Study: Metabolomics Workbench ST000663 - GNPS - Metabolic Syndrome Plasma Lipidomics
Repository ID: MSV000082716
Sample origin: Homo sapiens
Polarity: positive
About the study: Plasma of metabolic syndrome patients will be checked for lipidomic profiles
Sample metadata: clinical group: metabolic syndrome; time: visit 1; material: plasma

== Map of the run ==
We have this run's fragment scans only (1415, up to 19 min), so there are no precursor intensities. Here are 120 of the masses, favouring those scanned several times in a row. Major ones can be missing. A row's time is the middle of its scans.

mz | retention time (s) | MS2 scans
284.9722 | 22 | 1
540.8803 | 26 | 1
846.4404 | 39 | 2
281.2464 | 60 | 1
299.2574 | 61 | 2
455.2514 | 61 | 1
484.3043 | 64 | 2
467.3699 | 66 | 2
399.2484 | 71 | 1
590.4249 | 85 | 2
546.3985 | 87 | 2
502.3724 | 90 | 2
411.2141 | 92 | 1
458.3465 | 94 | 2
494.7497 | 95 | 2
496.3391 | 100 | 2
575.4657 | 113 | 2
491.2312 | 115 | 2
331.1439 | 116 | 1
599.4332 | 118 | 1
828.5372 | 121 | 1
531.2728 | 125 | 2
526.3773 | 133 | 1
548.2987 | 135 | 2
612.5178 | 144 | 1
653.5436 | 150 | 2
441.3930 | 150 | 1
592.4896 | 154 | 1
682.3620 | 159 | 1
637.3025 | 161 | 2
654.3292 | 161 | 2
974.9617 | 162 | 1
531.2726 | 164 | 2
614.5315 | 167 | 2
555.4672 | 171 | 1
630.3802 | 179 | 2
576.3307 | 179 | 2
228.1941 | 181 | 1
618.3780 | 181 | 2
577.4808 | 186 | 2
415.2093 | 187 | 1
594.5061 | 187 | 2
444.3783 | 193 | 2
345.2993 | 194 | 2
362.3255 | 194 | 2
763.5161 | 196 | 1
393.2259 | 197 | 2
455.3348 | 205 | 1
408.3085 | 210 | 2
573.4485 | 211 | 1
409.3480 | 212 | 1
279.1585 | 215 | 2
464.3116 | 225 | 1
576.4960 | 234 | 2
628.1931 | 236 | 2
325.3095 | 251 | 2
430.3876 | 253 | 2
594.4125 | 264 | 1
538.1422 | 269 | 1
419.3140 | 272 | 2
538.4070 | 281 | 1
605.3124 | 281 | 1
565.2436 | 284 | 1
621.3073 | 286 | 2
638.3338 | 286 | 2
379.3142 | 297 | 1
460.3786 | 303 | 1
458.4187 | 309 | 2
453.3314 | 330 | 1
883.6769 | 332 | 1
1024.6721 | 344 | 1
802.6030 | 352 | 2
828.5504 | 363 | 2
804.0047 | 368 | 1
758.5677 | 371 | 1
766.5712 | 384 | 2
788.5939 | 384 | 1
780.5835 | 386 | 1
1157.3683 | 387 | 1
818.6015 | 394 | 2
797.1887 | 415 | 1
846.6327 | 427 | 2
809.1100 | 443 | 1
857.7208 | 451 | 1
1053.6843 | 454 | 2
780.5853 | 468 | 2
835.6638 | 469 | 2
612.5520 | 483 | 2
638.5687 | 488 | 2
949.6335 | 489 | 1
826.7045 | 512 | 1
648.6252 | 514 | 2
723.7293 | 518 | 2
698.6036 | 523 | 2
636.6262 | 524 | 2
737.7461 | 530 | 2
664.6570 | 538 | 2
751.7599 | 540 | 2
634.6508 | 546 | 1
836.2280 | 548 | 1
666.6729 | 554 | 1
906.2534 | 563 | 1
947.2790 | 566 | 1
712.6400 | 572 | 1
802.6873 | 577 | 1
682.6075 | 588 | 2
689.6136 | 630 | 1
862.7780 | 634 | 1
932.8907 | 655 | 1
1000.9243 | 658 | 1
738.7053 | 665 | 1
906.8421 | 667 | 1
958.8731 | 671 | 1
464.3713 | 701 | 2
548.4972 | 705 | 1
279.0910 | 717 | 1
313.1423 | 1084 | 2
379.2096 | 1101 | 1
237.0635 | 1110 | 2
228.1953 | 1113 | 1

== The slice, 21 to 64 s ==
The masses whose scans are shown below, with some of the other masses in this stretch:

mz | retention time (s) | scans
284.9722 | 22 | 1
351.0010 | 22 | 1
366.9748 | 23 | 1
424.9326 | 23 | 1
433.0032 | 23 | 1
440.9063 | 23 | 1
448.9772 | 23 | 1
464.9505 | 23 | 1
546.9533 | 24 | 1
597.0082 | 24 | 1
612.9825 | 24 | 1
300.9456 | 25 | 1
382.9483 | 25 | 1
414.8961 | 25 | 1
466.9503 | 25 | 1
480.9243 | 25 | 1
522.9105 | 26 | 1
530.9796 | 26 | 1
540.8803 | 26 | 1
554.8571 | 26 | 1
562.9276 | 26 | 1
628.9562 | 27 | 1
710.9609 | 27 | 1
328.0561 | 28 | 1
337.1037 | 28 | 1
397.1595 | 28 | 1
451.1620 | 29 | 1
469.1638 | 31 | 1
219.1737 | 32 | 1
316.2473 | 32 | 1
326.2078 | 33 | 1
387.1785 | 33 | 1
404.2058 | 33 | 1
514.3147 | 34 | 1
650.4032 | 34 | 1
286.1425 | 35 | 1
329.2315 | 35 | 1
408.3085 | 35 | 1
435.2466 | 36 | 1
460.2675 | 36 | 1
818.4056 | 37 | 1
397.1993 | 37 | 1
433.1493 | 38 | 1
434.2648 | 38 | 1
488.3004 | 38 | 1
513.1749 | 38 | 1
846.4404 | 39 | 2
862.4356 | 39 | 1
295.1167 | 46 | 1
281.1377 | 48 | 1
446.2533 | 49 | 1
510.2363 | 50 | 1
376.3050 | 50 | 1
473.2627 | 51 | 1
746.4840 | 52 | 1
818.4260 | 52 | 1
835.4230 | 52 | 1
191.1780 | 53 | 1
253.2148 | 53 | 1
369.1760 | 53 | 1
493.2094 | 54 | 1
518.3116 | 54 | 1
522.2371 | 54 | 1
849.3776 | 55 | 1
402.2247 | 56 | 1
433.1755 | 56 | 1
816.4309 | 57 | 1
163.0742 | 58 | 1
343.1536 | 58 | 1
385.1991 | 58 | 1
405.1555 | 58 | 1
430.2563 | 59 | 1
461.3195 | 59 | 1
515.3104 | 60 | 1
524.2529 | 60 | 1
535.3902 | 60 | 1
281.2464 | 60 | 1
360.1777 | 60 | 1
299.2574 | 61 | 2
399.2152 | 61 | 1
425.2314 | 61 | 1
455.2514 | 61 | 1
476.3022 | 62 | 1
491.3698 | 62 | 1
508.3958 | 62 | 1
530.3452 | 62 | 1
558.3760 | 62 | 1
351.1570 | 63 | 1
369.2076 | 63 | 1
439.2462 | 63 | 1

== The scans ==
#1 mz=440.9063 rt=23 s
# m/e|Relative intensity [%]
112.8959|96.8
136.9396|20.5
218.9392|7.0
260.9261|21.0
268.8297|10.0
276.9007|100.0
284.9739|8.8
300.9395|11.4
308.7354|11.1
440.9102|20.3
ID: Likely inorganic or metal-containing ion.

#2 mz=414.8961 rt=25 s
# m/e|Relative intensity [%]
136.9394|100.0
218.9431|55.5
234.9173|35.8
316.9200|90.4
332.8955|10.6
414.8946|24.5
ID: Likely inorganic or metal-containing ion.

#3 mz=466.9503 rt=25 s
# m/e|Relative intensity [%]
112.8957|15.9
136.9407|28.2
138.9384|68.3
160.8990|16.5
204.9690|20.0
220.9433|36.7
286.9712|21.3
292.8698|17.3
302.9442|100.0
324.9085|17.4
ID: Likely inorganic or metal-containing ion.

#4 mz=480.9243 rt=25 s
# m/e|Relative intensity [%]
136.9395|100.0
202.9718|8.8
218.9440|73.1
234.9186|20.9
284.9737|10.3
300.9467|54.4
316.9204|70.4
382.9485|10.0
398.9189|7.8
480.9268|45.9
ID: Likely inorganic or metal-containing ion.

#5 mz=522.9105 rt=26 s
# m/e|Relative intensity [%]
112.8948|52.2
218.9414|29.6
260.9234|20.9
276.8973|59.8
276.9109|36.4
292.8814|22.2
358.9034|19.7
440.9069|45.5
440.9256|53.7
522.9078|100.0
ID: Likely inorganic or metal-containing ion.

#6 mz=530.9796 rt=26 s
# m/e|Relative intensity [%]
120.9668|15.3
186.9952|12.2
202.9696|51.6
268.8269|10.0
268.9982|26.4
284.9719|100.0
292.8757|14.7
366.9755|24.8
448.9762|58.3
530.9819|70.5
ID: Likely inorganic or metal-containing ion.

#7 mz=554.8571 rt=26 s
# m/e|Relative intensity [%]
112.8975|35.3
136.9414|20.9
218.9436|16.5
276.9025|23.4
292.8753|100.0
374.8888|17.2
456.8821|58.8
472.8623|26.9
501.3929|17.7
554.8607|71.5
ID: Likely inorganic or metal-containing ion.

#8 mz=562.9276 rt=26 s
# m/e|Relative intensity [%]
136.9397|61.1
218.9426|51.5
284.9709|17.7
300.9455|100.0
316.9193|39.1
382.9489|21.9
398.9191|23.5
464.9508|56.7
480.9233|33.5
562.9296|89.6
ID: Likely inorganic or metal-containing ion.

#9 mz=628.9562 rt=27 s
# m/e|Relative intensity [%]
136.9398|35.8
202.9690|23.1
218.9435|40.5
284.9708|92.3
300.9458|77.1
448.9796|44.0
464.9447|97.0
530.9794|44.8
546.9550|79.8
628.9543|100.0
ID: Likely inorganic or metal-containing ion.

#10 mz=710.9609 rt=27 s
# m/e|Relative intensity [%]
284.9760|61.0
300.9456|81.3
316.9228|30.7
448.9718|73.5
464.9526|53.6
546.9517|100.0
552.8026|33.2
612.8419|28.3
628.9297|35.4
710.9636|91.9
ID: Probably not a sample metabolite as such: salt cluster ion, C14H24O18PNa7K+.

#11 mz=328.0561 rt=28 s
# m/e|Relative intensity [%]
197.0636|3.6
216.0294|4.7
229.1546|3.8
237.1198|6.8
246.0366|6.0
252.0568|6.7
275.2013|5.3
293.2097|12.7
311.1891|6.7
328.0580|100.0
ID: No formula scored well. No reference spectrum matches.

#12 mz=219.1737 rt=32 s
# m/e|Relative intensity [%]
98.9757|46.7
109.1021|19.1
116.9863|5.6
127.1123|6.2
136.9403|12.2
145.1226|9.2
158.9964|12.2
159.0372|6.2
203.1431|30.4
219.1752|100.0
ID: Ion C15H23O+, likely [M+H]+ of C15H22O; structure open.

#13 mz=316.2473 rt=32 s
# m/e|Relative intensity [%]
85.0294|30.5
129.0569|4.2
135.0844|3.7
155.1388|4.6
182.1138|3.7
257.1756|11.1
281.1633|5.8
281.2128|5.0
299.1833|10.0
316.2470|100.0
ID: Lipid: CAR 10:0 (C17H33NO4, [M+H]+).
Peaks:
85.0294: C4H5O2+
257.1756: C14H25O4+
281.2128: C17H29O3+
316.2470: C17H34NO4+ (precursor)

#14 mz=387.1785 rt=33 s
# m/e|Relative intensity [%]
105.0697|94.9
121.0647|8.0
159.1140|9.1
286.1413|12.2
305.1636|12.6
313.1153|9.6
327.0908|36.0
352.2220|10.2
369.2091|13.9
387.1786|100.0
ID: [M+H]+ of C22H26O6; best candidate, uncertain: Cc1ccc(C2OC3COC(c4ccc(C)cc4)OC3C(C(O)CO)O2)cc1.
Chance of each structure for C22H26O6 [M+H]+:
Cc1ccc(C2OC3COC(c4ccc(C)cc4)OC3C(C(O)CO)O2)cc1, p=0.57
something else, p=0.43
Peaks:
105.0697: C8H9+
121.0647: C8H9O+
286.1413: C14H22O6+•
387.1786: C22H27O6+ (precursor)

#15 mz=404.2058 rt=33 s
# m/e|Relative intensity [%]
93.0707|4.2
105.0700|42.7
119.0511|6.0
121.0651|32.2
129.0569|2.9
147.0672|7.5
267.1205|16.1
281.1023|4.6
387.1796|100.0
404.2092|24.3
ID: Appears at about the same time as scan 14, and together they fit one molecule, C22H26O6, as [M+H]+ there and [M+NH4]+ here. The ion is then C22H30NO6+.
Chance of each structure for C22H26O6 [M+NH4]+:
Cc1ccc(C2OC3COC(c4ccc(C)cc4)OC3C(C(O)CO)O2)cc1, p=0.47
Cc1cccc(C2OC3COC(c4cccc(C)c4)OC3C(C(O)CO)O2)c1, p=0.06
Cc1ccccc1C1OC2COC(c3ccccc3C)OC2C(C(O)CO)O1, p=0.05
Cc1ccc(C2OCC(C3OC(c4ccc(C)cc4)OC3C(O)CO)O2)cc1, p=0.04
something else, p=0.38
Peaks:
93.0707: C7H9+
105.0700: C8H9+
121.0651: C8H9O+
267.1205: C14H19O5+
281.1023: C14H17O6+
387.1796: C22H27O6+
404.2092: C22H30NO6+ (precursor)

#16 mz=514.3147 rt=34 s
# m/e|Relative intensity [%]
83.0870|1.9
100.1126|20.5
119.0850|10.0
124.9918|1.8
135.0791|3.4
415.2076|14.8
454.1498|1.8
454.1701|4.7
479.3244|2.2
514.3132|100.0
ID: Small ions: 119.0850 C9H11+, 100.1126 C6H14N+. No formula scored well. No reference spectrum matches.

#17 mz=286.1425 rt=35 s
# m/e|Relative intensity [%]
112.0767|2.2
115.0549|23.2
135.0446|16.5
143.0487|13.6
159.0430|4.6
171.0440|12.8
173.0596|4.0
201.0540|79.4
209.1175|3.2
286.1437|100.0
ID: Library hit: Piperine; C17H19NO3; [M+H]+; O=C(C=CC=Cc1ccc2c(c1)OCO2)N1CCCCC1. Compound class: Alkaloids and derivatives.
Peaks:
115.0549: C9H7+
135.0446: C8H7O2+
143.0487: C10H7O+
159.0430: C10H7O2+
171.0440: C11H7O2+
173.0596: C11H9O2+ from *C=CC=Cc1ccc2c(c1)OCO2
201.0540: C12H9O3+ from *C(=O)C=CC=Cc1ccc2c(c1)OCO2
286.1437: C17H20NO3+ (precursor)

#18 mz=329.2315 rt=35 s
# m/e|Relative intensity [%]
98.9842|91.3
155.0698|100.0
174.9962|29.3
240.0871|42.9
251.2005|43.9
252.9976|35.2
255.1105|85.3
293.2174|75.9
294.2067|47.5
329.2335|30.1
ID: Best ion formula, uncertain: C18H33O5+. This spectrum alone may not be enough to confirm it.

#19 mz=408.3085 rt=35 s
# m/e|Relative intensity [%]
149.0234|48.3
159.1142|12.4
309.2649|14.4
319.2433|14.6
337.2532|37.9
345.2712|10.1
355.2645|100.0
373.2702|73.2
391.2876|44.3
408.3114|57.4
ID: Likely 12-Ketolithocholic acid, CC(CCC(=O)O)C1CCC2C3CCC4CC(O)CCC4(C)C3CC(=O)C12C or a close isomer (C24H38O4, [M+NH4]+). Likely class: Steroids and steroid derivatives.
Chance of each structure for C24H38O4 [M+NH4]+:
12-Ketolithocholic acid, CC(CCC(=O)O)C1CCC2C3CCC4CC(O)CCC4(C)C3CC(=O)C12C, p=0.41
3a,7k-chenodeoxy-cholic-acid, CC(CCC(=O)O)C1CCC2C3C(=O)CC4CC(O)CCC4(C)C3CCC12C, p=0.12
7beta-Hydroxy-12-oxo-5beta-cholan-24-oic Acid, CC(CCC(=O)O)C1CCC2C3C(O)CC4CCCCC4(C)C3CC(=O)C12C, p=0.11
3beta-Hydroxy-11-oxo-5beta-cholan-24-oic Acid, CC(CCC(=O)O)C1CCC2C3CCC4CC(O)CCC4(C)C3C(=O)CC12C, p=0.07
CC(CC(O)C(=O)O)C1CCC2C3CCC4CCCCC4(C)C3CC(=O)C12C, p=0.05
something else, p=0.24
Peaks:
149.0234: C8H5O3+
319.2433: C24H31+
337.2532: C24H33O+
355.2645: C24H35O2+
408.3114: C24H42NO4+ (precursor)

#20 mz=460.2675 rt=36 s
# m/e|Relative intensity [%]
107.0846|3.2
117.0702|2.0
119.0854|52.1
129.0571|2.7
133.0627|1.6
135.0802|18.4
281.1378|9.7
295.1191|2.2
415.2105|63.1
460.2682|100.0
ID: Best ion formula, uncertain: C26H38NO6+.
Peaks:
107.0846: C8H11+
119.0854: C9H11+
135.0802: C9H11O+
281.1378: C15H21O5+
415.2105: C24H31O6+
460.2682: C26H38NO6+ (precursor)

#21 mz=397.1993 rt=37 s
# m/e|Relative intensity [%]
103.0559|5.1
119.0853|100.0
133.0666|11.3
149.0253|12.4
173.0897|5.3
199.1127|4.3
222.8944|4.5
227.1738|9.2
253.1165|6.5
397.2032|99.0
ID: Ion formula C24H29O5+; adduct and structure open. This scan alone may not settle the call.
Chance of each structure for C24H30O6 [M+H-H2O]+:
Dimethyldibenzylidene sorbitol, Cc1ccc(C2OC3COC(c4ccc(C)c(C)c4)OC3C(C(O)CO)O2)cc1C, p=0.17
Cc1ccc(C)c(C2OC3COC(c4cc(C)ccc4C)OC3C(C(O)CO)O2)c1, p=0.06
something else, p=0.77
Peaks:
119.0853: C9H11+
199.1127: C14H15O+
397.2032: C24H29O5+ (precursor)

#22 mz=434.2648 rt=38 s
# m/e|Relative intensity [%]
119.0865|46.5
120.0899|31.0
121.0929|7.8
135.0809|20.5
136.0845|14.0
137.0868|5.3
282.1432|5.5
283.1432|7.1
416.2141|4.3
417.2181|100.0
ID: Small ions: 135.0809 C9H11O+, 119.0865 C9H11+. No formula scored well. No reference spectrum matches.

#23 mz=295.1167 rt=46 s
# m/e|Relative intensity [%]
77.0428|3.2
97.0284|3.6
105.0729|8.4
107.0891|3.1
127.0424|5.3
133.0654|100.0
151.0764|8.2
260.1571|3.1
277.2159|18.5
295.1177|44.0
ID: Ion formula C15H19O6+; adduct and structure open. This scan alone may not settle the call.
Peaks:
133.0654: C9H9O+
151.0764: C9H11O2+
295.1177: C15H19O6+ (precursor)

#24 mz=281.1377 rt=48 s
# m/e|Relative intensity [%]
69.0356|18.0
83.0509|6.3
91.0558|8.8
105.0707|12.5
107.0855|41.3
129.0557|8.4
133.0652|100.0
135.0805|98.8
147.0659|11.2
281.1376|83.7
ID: Ion formula C15H21O5+; adduct and structure open.
Peaks:
105.0707: C8H9+
107.0855: C8H11+
129.0557: C6H9O3+
133.0652: C9H9O+
135.0805: C9H11O+
147.0659: C6H11O4+
281.1376: C15H21O5+ (precursor)

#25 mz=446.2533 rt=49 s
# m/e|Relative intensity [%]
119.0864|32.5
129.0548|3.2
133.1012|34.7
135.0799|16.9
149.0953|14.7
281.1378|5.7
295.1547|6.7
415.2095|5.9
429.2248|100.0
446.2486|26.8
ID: Best ion formula, uncertain: C25H36NO6+. This scan alone may not settle the call.
Chance of each structure for C25H32O6 [M+NH4]+:
Cc1ccc(C2OC(C(O)CO)C3OC(c4ccc(C)c(C)c4)OC(C)C3O2)cc1C, p=0.07
Cc1ccc(C2OC3COC(c4ccc(C(C)C)cc4)OC3C(C(O)CO)O2)cc1C, p=0.05
Cc1ccc(C2OCC3OC(c4ccc(C(C)C)cc4)OC(C(O)CO)C3O2)cc1C, p=0.03
something else, p=0.85
Peaks:
119.0864: C9H11+
133.1012: C10H13+
135.0799: C9H11O+
149.0953: C10H13O+
281.1378: C15H21O5+
295.1547: C16H23O5+
415.2095: C24H31O6+
429.2248: C25H33O6+
446.2486: C25H36NO6+ (precursor)

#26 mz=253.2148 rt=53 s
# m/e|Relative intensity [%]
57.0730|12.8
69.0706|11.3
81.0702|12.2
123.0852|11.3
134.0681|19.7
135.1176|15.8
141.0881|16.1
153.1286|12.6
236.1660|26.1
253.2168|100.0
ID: Ion C16H29O2+, likely [M+H]+ of C16H28O2; structure open.

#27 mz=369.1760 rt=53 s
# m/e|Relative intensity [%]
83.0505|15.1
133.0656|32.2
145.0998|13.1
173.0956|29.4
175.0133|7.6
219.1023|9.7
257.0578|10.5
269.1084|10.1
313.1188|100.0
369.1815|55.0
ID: Best ion formula, uncertain: C21H25N2O4+.
Peaks:
133.0656: C9H9O+
173.0956: C12H13O+
219.1023: C13H15O3+
269.1084: C19H13N2+
313.1188: C17H17N2O4+
369.1815: C21H25N2O4+ (precursor)

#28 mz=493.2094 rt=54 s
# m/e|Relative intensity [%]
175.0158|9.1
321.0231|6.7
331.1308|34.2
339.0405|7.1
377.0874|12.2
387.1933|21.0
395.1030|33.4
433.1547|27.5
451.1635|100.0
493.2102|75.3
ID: Best ion formula, uncertain: C22H39O8P2+. This ion alone may not settle the call.
Peaks:
175.0158: C6H8O4P+
339.0405: C11H17O8P2+
395.1030: C15H25O8P2+
433.1547: C19H31O7P2+
451.1635: C19H33O8P2+
493.2102: C22H39O8P2+ (precursor)

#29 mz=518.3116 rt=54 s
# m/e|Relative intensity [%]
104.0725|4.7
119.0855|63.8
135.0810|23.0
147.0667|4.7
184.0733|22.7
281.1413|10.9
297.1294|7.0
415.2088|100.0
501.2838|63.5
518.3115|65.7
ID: Small ions: 135.0810 C9H11O+, 119.0855 C9H11+. No formula scored well. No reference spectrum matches.

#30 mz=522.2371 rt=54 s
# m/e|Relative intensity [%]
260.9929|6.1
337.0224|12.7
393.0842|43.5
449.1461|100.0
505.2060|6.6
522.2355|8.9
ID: Tentative formulas, best first: C23H40NO10S+, score 0.09. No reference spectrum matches.

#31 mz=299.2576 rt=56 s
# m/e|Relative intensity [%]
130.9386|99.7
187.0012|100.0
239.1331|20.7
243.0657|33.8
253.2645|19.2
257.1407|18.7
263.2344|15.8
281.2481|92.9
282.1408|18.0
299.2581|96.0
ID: Ion C18H35O3+, likely [M+H]+ of C18H34O3; structure open. Much of the strong signal is not assigned to this ion.

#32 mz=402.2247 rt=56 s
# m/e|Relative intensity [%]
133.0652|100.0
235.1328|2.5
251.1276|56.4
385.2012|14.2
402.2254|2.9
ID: Best ion formula, uncertain: C23H32NO5+.
Peaks:
133.0652: C9H9O+
251.1276: C14H19O4+
385.2012: C23H29O5+
402.2254: C23H32NO5+ (precursor)

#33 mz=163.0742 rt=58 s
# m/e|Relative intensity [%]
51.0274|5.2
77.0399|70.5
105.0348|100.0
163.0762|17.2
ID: Best ion formula, uncertain: C10H11O2+. Possibly formed in the source.

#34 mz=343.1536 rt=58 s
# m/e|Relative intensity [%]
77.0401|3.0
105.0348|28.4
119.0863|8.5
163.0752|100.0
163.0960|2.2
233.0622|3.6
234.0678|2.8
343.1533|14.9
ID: [M+H]+ of C20H22O5; best candidate, uncertain: Di(propylene glycol) dibenzoate, CC(COCC(C)OC(=O)c1ccccc1)OC(=O)c1ccccc1. Likely class: Benzene and substituted derivatives.
Chance of each structure for C20H22O5 [M+H]+:
Di(propylene glycol) dibenzoate, CC(COCC(C)OC(=O)c1ccccc1)OC(=O)c1ccccc1, p=0.68
2-(2-benzoyloxypropoxy)propyl benzoate, CC(COC(=O)c1ccccc1)OCC(C)OC(=O)c1ccccc1, p=0.09
3-(3-benzoyloxypropoxy)propyl benzoate, O=C(OCCCOCCCOC(=O)c1ccccc1)c1ccccc1, p=0.08
2-(1-benzoyloxypropan-2-yloxy)propyl benzoate, CC(COC(=O)c1ccccc1)OC(C)COC(=O)c1ccccc1, p=0.08
something else, p=0.07
Peaks:
119.0863: C9H11+
163.0752: C10H11O2+
343.1533: C20H23O5+ (precursor)

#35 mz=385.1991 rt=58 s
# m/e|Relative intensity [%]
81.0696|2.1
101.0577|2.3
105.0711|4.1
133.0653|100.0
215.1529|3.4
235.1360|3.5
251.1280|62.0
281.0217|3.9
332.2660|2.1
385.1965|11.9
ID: Ion C23H29O5+, likely [M+H]+ of C23H28O5; structure open.
Peaks:
133.0653: C9H9O+
251.1280: C14H19O4+
385.1965: C23H29O5+ (precursor)

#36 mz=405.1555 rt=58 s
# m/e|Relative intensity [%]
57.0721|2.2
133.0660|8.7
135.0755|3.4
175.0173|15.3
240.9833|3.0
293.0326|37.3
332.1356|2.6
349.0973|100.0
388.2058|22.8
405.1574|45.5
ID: Losses from the precursor: C4H8 to 349.0973. Tentative formulas, best first: C19H25N4O4S+, score 0.16. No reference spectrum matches.

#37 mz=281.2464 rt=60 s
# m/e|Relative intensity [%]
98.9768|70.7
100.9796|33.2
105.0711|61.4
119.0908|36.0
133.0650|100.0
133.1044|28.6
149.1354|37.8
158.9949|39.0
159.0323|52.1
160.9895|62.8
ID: No formula scored well. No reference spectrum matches.

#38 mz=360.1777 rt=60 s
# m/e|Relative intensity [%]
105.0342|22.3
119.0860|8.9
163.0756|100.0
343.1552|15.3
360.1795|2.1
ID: Elutes with scan 34, and the two masses fit one molecule, C20H22O5, as [M+H]+ there and [M+NH4]+ here. [M+NH4]+ of C20H22O5; a weak lead is Di(propylene glycol) dibenzoate, CC(COCC(C)OC(=O)c1ccccc1)OC(=O)c1ccccc1 or something close to it. Likely class: Benzene and substituted derivatives.
Chance of each structure for C20H22O5 [M+NH4]+:
Di(propylene glycol) dibenzoate, CC(COCC(C)OC(=O)c1ccccc1)OC(=O)c1ccccc1, p=0.50
2-(2-benzoyloxypropoxy)propyl benzoate, CC(COC(=O)c1ccccc1)OCC(C)OC(=O)c1ccccc1, p=0.20
2-(1-benzoyloxypropan-2-yloxy)propyl benzoate, CC(COC(=O)c1ccccc1)OC(C)COC(=O)c1ccccc1, p=0.11
3-(3-benzoyloxypropoxy)propyl benzoate, O=C(OCCCOCCCOC(=O)c1ccccc1)c1ccccc1, p=0.05
something else, p=0.14
Peaks:
105.0342: C7H5O+
119.0860: C9H11+
163.0756: C10H11O2+
343.1552: C20H23O5+
360.1795: C20H26NO5+ (precursor)

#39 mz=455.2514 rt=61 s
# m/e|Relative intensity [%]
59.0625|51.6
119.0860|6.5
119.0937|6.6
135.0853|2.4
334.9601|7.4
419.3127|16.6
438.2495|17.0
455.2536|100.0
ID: Best ion formula, uncertain: C26H35N2O5+. This ion alone may not settle the call.

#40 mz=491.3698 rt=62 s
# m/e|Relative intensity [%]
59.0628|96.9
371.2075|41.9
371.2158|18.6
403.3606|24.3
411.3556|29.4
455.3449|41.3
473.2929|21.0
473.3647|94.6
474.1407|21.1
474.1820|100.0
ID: Best ion formula, uncertain: C30H51O5+.

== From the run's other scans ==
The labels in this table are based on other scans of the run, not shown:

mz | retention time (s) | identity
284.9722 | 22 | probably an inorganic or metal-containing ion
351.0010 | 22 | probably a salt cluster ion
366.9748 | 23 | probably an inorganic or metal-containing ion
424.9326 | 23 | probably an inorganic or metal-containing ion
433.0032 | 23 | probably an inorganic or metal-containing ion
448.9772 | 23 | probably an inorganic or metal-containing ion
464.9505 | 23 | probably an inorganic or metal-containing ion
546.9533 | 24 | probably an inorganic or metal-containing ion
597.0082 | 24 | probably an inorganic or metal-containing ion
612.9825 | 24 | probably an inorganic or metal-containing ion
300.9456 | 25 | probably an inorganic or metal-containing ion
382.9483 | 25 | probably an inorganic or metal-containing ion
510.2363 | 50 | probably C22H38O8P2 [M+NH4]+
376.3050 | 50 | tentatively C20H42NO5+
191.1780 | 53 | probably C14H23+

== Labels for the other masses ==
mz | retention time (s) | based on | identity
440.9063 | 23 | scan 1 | probably an inorganic or metal-containing ion
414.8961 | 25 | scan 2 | probably an inorganic or metal-containing ion
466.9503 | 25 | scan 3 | probably an inorganic or metal-containing ion
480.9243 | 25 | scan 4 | probably an inorganic or metal-containing ion
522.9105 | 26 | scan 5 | probably an inorganic or metal-containing ion
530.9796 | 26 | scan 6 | probably an inorganic or metal-containing ion
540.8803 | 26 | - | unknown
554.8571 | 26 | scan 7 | probably an inorganic or metal-containing ion
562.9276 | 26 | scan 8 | probably an inorganic or metal-containing ion
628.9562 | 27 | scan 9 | probably an inorganic or metal-containing ion
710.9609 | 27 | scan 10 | probably a salt cluster ion
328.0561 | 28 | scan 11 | unknown
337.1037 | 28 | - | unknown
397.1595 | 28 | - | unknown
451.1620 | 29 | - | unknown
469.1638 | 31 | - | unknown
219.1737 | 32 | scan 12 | probably C15H22O [M+H]+
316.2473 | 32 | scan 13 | CAR 10:0, C17H33NO4 [M+H]+
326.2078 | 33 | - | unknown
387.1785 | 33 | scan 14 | tentatively Cc1ccc(C2OC3COC(c4ccc(C)cc4)OC3C(C(O)CO)O2)cc1, C22H26O6 [M+H]+
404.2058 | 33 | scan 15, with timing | probably [M+NH4]+ of the molecule that gives 387.1785 (C22H26O6)
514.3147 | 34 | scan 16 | unknown
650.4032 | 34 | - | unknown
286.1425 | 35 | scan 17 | putatively Piperine, C17H19NO3 [M+H]+
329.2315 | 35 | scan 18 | tentatively C18H33O5+
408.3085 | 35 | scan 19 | likely 12-Ketolithocholic acid or an isomer, C24H38O4 [M+NH4]+
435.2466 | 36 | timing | probably [M+2Na-H]+ of the molecule that gives 408.3085 (likely 12-Ketolithocholic acid or an isomer)
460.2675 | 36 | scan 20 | tentatively C26H38NO6+
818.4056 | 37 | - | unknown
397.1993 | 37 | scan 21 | probably C24H29O5+
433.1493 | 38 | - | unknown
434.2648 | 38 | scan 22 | unknown
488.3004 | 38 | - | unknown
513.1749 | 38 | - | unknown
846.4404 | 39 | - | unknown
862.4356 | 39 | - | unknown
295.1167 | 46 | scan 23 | probably C15H19O6+
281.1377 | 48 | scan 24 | C15H21O5+
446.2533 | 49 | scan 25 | tentatively C25H36NO6+
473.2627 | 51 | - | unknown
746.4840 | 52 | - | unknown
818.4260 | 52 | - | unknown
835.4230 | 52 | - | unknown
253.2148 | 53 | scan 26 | probably C16H28O2 [M+H]+
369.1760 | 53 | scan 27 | tentatively C21H25N2O4+
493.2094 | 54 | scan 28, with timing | probably [M+H]+ of the molecule that gives 510.2363 (C22H38O8P2)
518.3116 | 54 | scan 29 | unknown
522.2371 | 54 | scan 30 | unknown
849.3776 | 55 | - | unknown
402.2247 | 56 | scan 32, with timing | probably [M+NH4]+ of the molecule that gives 385.1991 (C23H28O5)
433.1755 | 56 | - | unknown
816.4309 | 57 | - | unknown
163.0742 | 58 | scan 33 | tentatively C10H11O2+
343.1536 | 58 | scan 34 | tentatively Di(propylene glycol) dibenzoate, C20H22O5 [M+H]+, usually a lab contaminant
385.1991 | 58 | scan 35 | probably C23H28O5 [M+H]+
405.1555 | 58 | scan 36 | unknown
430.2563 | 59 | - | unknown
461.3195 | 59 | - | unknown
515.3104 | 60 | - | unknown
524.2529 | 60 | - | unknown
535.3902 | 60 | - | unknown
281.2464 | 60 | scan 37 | unknown
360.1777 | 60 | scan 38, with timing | probably [M+NH4]+ of the molecule that gives 343.1536 (tentatively Di(propylene glycol) dibenzoate), usually a lab contaminant
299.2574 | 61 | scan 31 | probably C18H34O3 [M+H]+ (the spectrum may be mixed)
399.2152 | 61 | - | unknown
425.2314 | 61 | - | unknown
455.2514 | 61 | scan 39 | tentatively C26H35N2O5+
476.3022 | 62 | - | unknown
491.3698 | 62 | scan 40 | tentatively C30H51O5+
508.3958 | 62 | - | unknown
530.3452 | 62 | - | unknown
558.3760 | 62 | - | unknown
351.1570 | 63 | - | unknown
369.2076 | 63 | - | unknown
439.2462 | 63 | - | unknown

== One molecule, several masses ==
- At 33 s, 2 masses probably come from one molecule, tentatively Cc1ccc(C2OC3COC(c4ccc(C)cc4)OC3C(C(O)CO)O2)cc1 (C22H26O6): 387.1785 [M+H]+ and 404.2058 [M+NH4]+.
- At 35 s, 2 masses probably come from one molecule, likely 12-Ketolithocholic acid or an isomer (C24H38O4): 408.3085 [M+NH4]+ and 435.2466 [M+2Na-H]+.
- At 50 s, 2 masses probably come from one molecule, C22H38O8P2: 510.2363 [M+NH4]+ and 493.2094 [M+H]+.
- At 58 s, 2 masses probably come from one molecule, tentatively Di(propylene glycol) dibenzoate (C20H22O5), usually a lab contaminant: 343.1536 [M+H]+ and 360.1777 [M+NH4]+.
- At 58 s, 2 masses probably come from one molecule, C23H28O5: 385.1991 [M+H]+ and 402.2247 [M+NH4]+.